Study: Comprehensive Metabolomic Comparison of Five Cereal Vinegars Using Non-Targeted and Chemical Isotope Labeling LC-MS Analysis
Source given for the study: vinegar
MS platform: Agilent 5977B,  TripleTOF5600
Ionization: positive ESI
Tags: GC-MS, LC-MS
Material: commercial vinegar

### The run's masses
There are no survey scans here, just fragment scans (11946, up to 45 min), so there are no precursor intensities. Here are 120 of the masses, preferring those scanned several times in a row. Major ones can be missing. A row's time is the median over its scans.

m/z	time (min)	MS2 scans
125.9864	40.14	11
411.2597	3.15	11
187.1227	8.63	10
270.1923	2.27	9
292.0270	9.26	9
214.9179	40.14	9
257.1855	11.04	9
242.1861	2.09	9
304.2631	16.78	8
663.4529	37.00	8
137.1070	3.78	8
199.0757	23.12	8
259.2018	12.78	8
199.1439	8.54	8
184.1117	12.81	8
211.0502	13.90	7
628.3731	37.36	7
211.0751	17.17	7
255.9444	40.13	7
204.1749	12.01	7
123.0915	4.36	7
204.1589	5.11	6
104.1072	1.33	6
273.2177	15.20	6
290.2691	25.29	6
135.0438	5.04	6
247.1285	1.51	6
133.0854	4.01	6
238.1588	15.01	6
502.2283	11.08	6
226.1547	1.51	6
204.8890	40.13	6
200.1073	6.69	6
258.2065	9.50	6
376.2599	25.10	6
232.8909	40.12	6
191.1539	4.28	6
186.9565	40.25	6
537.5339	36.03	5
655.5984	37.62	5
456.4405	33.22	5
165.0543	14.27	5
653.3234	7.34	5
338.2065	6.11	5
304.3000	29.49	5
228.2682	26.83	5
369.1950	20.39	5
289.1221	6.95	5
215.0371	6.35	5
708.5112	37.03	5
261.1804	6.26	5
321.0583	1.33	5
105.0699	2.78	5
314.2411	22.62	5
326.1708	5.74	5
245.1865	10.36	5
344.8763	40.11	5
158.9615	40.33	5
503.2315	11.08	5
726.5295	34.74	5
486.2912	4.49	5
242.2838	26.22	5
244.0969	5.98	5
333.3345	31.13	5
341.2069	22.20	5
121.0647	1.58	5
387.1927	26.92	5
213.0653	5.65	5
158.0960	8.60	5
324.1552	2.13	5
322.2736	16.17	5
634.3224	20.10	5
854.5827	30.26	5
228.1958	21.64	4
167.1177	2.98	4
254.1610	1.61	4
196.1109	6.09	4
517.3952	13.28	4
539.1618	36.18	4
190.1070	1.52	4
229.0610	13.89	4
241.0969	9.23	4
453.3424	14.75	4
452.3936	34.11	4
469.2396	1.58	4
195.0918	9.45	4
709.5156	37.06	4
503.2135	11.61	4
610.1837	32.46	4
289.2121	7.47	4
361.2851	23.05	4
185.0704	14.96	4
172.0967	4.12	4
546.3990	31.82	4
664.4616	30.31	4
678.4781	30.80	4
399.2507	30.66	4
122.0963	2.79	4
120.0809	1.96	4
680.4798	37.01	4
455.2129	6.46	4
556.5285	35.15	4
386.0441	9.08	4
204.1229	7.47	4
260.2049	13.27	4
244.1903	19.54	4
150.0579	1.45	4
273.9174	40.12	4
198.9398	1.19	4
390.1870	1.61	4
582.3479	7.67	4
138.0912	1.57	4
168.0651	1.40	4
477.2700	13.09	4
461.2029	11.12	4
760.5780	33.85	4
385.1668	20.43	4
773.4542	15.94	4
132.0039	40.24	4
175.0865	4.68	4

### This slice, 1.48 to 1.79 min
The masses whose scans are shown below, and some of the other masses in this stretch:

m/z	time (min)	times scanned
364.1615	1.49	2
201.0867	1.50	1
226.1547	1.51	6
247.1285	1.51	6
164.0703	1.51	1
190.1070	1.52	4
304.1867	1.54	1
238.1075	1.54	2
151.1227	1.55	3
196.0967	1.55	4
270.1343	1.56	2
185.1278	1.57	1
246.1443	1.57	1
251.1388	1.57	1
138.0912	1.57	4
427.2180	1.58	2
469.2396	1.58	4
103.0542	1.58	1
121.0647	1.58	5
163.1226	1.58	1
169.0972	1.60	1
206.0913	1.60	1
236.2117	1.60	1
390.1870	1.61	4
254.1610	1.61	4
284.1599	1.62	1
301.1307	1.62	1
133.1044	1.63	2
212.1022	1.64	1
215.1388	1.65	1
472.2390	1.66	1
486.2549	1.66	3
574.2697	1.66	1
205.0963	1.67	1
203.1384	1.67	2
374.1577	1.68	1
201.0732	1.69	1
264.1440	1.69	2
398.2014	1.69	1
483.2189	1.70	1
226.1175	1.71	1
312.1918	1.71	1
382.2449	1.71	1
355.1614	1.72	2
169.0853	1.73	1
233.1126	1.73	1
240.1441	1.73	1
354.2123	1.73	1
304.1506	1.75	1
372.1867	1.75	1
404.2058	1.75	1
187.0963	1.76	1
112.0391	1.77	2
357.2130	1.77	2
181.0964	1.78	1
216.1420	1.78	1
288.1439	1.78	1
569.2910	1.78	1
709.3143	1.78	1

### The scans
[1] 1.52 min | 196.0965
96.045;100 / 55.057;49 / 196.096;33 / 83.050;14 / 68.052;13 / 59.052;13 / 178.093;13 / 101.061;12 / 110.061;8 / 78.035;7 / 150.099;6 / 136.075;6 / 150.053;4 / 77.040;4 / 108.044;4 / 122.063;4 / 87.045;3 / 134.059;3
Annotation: Ion C10H14NO3+, likely [M+H]+ of C10H13NO3; structure open. This scan alone may not settle the call. Estimated probability 0.73.
Peak assignments:
m/z 78.035 C5H4N+
m/z 83.050 C5H7O+
m/z 96.045 C5H6NO+
m/z 101.061 C5H9O2+ (loss of C5H5NO)
m/z 110.061 C6H8NO+ (loss of C4H6O2)
m/z 136.075 C8H10NO+ (loss of C2H4O2)
m/z 196.096 precursor

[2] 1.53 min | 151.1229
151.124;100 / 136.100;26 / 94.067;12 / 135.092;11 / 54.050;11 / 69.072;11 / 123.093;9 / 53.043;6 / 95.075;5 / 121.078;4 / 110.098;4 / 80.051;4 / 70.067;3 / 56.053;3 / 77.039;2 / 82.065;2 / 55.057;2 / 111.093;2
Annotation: Ion formula C9H15N2+; adduct and structure open. This scan alone may not settle the call.

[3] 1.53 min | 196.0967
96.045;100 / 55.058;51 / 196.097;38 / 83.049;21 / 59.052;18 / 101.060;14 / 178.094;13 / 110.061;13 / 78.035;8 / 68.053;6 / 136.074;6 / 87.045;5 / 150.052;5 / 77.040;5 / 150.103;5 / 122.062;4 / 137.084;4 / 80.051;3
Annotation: Ion C10H14NO3+, likely [M+H]+ of C10H13NO3; structure open. This scan alone may not settle the call. Estimated probability 0.73.
Peak assignments:
m/z 78.035 C5H4N+
m/z 83.049 C5H7O+
m/z 87.045 C4H7O2+
m/z 96.045 C5H6NO+
m/z 101.060 C5H9O2+ (loss of C5H5NO)
m/z 110.061 C6H8NO+ (loss of C4H6O2)
m/z 196.097 precursor

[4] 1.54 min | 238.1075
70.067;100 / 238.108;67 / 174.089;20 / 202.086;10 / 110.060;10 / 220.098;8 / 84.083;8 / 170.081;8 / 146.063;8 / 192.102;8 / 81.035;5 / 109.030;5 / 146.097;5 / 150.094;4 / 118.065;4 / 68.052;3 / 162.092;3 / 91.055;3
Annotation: Ion C12H16NO4+, likely [M+H]+ of C12H15NO4; structure open.

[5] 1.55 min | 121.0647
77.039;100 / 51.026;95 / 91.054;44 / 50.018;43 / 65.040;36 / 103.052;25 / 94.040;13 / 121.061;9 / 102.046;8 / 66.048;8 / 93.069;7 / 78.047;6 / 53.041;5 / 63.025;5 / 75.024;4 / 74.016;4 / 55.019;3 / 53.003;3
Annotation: Ion formula C8H9O+; adduct and structure open.

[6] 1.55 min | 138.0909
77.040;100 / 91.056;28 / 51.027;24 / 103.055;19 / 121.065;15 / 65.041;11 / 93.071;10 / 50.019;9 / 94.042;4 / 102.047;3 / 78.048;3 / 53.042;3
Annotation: Ion formula C8H12NO+; adduct and structure open. This ion alone may not settle the call. Much of the strong signal is not assigned to this ion.

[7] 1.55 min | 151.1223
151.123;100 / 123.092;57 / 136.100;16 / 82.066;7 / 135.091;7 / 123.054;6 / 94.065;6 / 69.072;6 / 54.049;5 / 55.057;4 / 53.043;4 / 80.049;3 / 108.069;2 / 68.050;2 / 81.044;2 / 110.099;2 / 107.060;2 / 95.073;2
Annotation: Tentatively 2-ethyl-3,5,6-trimethylpyrazine, CCc1nc(C)c(C)nc1C or a related isomer (C9H14N2, [M+H]+). Estimated probability 0.51.
Peak assignments:
m/z 68.050 C4H6N+ (loss of C5H9N)
m/z 80.049 C5H6N+ (loss of C4H9N)
m/z 82.066 C5H8N+ (loss of C4H7N)
m/z 94.065 C6H8N+ (loss of C3H7N)
m/z 123.092 C7H11N2+ (loss of C2H4)
m/z 135.091 C8H11N2+ (loss of CH4)
m/z 136.100 C8H12N2+•
m/z 151.123 precursor
Ranked candidates for C9H14N2 [M+H]+:
2-ethyl-3,5,6-trimethylpyrazine, CCc1nc(C)c(C)nc1C (0.23)
something else (0.77)

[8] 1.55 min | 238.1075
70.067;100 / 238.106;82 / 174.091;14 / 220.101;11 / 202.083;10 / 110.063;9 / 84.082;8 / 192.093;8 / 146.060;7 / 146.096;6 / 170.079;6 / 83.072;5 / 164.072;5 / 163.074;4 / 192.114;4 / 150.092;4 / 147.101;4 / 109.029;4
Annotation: Best ion formula, uncertain: C12H16NO4+. The call may need more than this one scan. Much of the strong signal is not assigned to this ion.

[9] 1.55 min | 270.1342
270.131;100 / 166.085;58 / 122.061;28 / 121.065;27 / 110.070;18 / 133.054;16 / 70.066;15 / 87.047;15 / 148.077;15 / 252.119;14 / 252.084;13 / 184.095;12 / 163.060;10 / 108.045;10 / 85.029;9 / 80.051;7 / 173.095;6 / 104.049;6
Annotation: By mass alone: 85.029 C4H5O2+, 80.051 C5H6N+. Formula: undetermined. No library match.

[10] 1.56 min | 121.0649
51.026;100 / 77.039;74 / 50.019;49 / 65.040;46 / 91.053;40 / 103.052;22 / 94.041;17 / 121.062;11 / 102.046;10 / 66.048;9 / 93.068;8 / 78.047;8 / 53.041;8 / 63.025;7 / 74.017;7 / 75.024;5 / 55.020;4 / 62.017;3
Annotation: Ion formula C8H9O+; adduct and structure open. This ion alone may not settle the call. Much of the strong signal is not assigned to this ion.

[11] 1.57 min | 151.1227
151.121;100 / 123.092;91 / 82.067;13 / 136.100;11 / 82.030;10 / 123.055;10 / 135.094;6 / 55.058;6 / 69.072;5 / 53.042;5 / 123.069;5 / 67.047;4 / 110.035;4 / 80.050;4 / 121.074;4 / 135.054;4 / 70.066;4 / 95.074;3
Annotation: Losses from the precursor: C2H4 to 123.092. By mass alone: 123.092 C7H11N2+. Ranked ion formulas (unconfirmed): C9H15N2+, score 0.24. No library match.

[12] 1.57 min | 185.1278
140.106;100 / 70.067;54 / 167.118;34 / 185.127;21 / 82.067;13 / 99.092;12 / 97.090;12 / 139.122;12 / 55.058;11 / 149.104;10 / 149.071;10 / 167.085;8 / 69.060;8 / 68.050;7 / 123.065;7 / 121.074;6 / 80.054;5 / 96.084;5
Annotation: Losses from the precursor: H2O to 167.118, CH3NO to 140.106, CH2O2 to 139.122. By mass alone: 99.092 C5H11N2+, 68.050 C4H6N+. Formula: undetermined. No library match.

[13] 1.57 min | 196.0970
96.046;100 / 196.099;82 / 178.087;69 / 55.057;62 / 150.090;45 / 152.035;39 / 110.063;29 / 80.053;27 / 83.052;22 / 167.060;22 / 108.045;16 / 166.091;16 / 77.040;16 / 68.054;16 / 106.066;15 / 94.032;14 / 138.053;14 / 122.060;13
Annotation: Losses from the precursor: H2O to 178.087. By mass alone: 108.045 C6H6NO+, 106.066 C7H8N+, 96.046 C5H6NO+. Formula: undetermined. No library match.

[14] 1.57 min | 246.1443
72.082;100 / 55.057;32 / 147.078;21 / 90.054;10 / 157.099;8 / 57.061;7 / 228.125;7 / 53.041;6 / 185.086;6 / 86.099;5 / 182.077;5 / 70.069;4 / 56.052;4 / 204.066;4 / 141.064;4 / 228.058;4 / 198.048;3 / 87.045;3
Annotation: Best ion formula, uncertain: C10H20N3O4+. This ion alone may not settle the call. Much of the strong signal is not assigned to this ion.

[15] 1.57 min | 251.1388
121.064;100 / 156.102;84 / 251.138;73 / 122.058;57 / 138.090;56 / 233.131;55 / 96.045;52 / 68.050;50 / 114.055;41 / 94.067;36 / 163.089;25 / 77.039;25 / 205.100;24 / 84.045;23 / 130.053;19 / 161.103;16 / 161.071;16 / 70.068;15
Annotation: By mass alone: 114.055 C5H8NO2+, 84.045 C4H6NO+, 77.039 C6H5+, 68.050 C4H6N+. Formula: undetermined. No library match.

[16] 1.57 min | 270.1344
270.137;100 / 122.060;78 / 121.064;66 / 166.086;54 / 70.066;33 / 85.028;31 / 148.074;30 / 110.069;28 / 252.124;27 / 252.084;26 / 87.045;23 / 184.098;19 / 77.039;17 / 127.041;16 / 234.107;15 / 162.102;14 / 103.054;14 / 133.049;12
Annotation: Losses from the precursor: H2O to 252.124. By mass alone: 162.102 C9H12N3+, 103.054 C8H7+, 87.045 C4H7O2+, 77.039 C6H5+, 70.066 C4H8N+. Ranked ion formulas (unconfirmed): C14H16N5O+, score 0.33. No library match.

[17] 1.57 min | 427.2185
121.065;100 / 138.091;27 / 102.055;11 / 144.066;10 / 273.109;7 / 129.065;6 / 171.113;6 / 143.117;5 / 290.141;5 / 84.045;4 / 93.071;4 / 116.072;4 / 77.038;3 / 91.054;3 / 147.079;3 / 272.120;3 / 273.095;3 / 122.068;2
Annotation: By mass alone: 144.066 C6H10NO3+, 102.055 C4H8NO2+. Formula: undetermined. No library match.

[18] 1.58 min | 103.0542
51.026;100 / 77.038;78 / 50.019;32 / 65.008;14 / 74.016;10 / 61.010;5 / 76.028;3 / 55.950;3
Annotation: Ion formula C8H7+; adduct and structure open. This ion alone may not settle the call. Much of the strong signal is not assigned to this ion.

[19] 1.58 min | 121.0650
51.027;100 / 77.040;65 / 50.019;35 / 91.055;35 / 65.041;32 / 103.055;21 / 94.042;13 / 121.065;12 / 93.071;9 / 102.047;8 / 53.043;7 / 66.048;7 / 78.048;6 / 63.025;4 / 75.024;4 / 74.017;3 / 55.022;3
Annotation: Best ion formula, uncertain: C8H9O+. This ion alone may not settle the call. Much of the strong signal is not assigned to this ion.

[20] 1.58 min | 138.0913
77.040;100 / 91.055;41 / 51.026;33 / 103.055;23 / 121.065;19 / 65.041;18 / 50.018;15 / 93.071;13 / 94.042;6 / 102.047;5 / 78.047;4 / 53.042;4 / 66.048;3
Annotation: Ion formula C8H12NO+; adduct and structure open. Estimated probability 1.00. Likely class: Benzene and substituted derivatives.
Peak assignments:
m/z 77.040 C6H5+ (loss of C2H7NO)
m/z 91.055 C7H7+ (loss of CH5NO)
m/z 93.071 C7H9+ (loss of CH3NO)
m/z 103.055 C8H7+ (loss of H2O + NH3)
m/z 121.065 C8H9O+ (loss of NH3)

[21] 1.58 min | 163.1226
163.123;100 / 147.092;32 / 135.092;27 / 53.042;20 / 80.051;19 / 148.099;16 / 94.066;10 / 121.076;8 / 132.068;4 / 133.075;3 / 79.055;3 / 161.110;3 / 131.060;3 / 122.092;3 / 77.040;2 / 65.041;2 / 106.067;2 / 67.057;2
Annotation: Ion C10H15N2+, likely [M+H]+ of C10H14N2; structure open. Estimated probability 0.99. Likely class: Diazines.
Peak assignments:
m/z 79.055 C6H7+ (loss of C4H8N2)
m/z 94.066 C6H8N+ (loss of C4H7N)
m/z 121.076 C7H9N2+ (loss of C3H6)
m/z 133.075 C8H9N2+ (loss of C2H6)
m/z 135.092 C8H11N2+ (loss of C2H4)
m/z 147.092 C9H11N2+ (loss of CH4)
m/z 148.099 C9H12N2+•
m/z 163.123 precursor

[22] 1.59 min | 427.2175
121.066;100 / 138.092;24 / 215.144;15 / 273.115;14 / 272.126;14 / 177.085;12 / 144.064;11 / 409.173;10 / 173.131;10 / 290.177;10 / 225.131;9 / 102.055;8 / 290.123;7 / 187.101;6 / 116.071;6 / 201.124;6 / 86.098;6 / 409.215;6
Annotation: By mass alone: 138.092 C8H12NO+, 121.066 C8H9O+, 116.071 C5H10NO2+, 102.055 C4H8NO2+. Formula: undetermined. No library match.

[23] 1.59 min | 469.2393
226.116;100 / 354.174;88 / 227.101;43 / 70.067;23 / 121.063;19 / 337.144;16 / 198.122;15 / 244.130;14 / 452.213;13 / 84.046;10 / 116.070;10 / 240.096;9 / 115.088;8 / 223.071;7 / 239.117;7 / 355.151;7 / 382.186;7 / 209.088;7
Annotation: Ion C20H33N6O7+, likely [M+H]+ of C20H32N6O7; structure open. Estimated probability 0.97. Likely class: Polypeptides.
Peak assignments:
m/z 116.070 C5H10NO2+
m/z 121.063 C6H7N3+•
m/z 198.122 C7H14N6O+•
m/z 209.088 C5H13N4O5+
m/z 223.071 C10H11N2O4+
m/z 226.116 C5H16N5O5+
m/z 244.130 C10H18N3O4+
m/z 452.213 C20H30N5O7+ (loss of NH3)
Ranked candidates for C20H32N6O7 [M+H]+:
NC(=O)CCC(NC(=O)C1CCCN1)C(=O)NC(CCC(N)=O)C(=O)N1CCCC1C(=O)O (in silico) (0.16)
something else (0.84)

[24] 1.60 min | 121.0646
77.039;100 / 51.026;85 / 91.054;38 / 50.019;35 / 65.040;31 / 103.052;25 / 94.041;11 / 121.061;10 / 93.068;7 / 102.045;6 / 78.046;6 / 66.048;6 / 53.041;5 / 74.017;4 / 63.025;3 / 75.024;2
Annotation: Ion formula C8H9O+; adduct and structure open. This ion alone may not settle the call.

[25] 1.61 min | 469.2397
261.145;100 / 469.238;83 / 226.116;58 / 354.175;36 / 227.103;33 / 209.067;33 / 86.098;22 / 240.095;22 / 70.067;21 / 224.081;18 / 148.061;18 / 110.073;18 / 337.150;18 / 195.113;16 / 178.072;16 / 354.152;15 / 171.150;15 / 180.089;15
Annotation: Ion C20H33N6O7+, likely [M+H]+ of C20H32N6O7; structure open. Estimated probability 0.91. Likely class: Polypeptides. This scan alone may not settle the call.
Peak assignments:
m/z 148.061 C5H10NO4+
m/z 171.150 C9H19N2O+
m/z 180.089 C7H10N5O+
m/z 195.113 C10H15N2O2+
m/z 226.116 C5H16N5O5+
m/z 227.103 C10H15N2O4+
m/z 240.095 C5H14N5O6+
m/z 337.150 C15H21N4O5+
m/z 354.152 C15H22N4O6+•
m/z 469.238 precursor
Ranked candidates for C20H32N6O7 [M+H]+:
NC(=O)CCC(NC(=O)C1CCCN1)C(=O)NC(CCC(N)=O)C(=O)N1CCCC1C(=O)O (in silico) (0.15)
something else (0.85)

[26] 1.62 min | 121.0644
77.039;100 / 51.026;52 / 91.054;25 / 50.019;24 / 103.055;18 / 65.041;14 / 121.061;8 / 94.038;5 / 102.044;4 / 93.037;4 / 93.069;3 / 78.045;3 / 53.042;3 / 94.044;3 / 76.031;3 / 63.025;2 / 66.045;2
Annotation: Ion formula C8H9O+; adduct and structure open. Estimated probability 1.00.
Peak assignments:
m/z 77.039 C6H5+ (loss of C2H4O)
m/z 91.054 C7H7+ (loss of CH2O)
m/z 103.055 C8H7+ (loss of H2O)

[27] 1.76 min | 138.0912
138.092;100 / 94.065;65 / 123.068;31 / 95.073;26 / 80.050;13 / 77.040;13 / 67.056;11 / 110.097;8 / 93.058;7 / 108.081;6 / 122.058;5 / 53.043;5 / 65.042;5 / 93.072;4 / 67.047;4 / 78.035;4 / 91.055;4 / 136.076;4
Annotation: Ion formula C8H12NO+; adduct and structure open. Estimated probability 1.00.
Peak assignments:
m/z 78.035 C5H4N+ (loss of C3H8O)
m/z 80.050 C5H6N+ (loss of C3H6O)
m/z 91.055 C7H7+ (loss of CH5NO)
m/z 93.058 C6H7N+•
m/z 94.065 C6H8N+ (loss of C2H4O)
m/z 108.081 C7H10N+ (loss of CH2O)
m/z 110.097 C7H12N+ (loss of CO)
m/z 123.068 C7H9NO+•
m/z 138.092 precursor

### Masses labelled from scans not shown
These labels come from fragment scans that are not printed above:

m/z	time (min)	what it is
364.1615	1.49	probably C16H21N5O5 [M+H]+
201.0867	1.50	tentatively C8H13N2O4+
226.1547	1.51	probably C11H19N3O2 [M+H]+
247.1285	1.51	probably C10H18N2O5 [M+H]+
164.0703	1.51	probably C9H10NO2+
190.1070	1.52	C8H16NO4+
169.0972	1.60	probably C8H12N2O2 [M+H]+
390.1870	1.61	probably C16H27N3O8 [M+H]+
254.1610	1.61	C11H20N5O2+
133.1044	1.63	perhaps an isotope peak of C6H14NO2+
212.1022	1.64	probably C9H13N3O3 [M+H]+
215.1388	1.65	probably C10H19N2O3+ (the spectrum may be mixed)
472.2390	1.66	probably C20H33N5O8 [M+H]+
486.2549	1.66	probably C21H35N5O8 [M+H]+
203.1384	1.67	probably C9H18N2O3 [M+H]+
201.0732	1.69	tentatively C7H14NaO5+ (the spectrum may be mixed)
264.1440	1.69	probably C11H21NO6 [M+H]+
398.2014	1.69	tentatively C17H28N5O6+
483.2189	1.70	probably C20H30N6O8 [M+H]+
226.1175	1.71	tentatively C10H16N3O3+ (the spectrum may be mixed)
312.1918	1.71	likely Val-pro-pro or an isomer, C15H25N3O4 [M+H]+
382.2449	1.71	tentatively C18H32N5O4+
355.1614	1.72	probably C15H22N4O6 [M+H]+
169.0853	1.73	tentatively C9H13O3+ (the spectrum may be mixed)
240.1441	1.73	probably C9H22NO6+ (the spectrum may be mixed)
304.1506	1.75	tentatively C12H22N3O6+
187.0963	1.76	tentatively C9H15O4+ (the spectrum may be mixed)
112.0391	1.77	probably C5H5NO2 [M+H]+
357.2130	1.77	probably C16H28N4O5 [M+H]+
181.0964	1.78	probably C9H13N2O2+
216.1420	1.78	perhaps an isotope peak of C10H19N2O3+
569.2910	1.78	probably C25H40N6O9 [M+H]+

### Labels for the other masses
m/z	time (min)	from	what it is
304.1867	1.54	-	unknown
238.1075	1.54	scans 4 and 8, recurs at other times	probably C12H15NO4 [M+H]+ (perhaps background, or a peak's tail)
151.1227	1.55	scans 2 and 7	tentatively 2-ethyl-3,5,6-trimethylpyrazine or an isomer, C9H14N2 [M+H]+
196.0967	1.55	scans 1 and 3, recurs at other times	probably C10H13NO3 [M+H]+ (perhaps background, or a peak's tail)
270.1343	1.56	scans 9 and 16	unknown
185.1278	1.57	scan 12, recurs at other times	unknown (perhaps background, or a peak's tail)
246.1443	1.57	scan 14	tentatively C10H20N3O4+ (the spectrum may be mixed)
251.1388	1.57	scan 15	unknown
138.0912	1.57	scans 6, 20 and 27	probably C8H12NO+ (the spectrum may be mixed)
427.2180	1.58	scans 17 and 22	unknown
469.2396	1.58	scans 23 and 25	probably C20H32N6O7 [M+H]+
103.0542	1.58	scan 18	probably C8H7+ (the spectrum may be mixed)
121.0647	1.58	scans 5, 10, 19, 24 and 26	probably C8H9O+
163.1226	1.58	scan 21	probably C10H14N2 [M+H]+
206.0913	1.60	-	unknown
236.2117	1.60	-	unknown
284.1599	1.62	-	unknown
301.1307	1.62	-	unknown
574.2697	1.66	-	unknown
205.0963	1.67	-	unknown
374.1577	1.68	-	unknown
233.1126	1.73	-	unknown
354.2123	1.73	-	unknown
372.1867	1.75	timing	probably [M+NH4]+ of the molecule that gives 355.1614 (C15H22N4O6)
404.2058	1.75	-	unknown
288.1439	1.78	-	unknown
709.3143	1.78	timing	probably [2M+H]+ of the molecule that gives 355.1614 (C15H22N4O6)

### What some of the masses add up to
- At 1.72 min, 3 masses probably come from one molecule, C15H22N4O6: 355.1614 [M+H]+, 372.1867 [M+NH4]+ and 709.3143 [2M+H]+.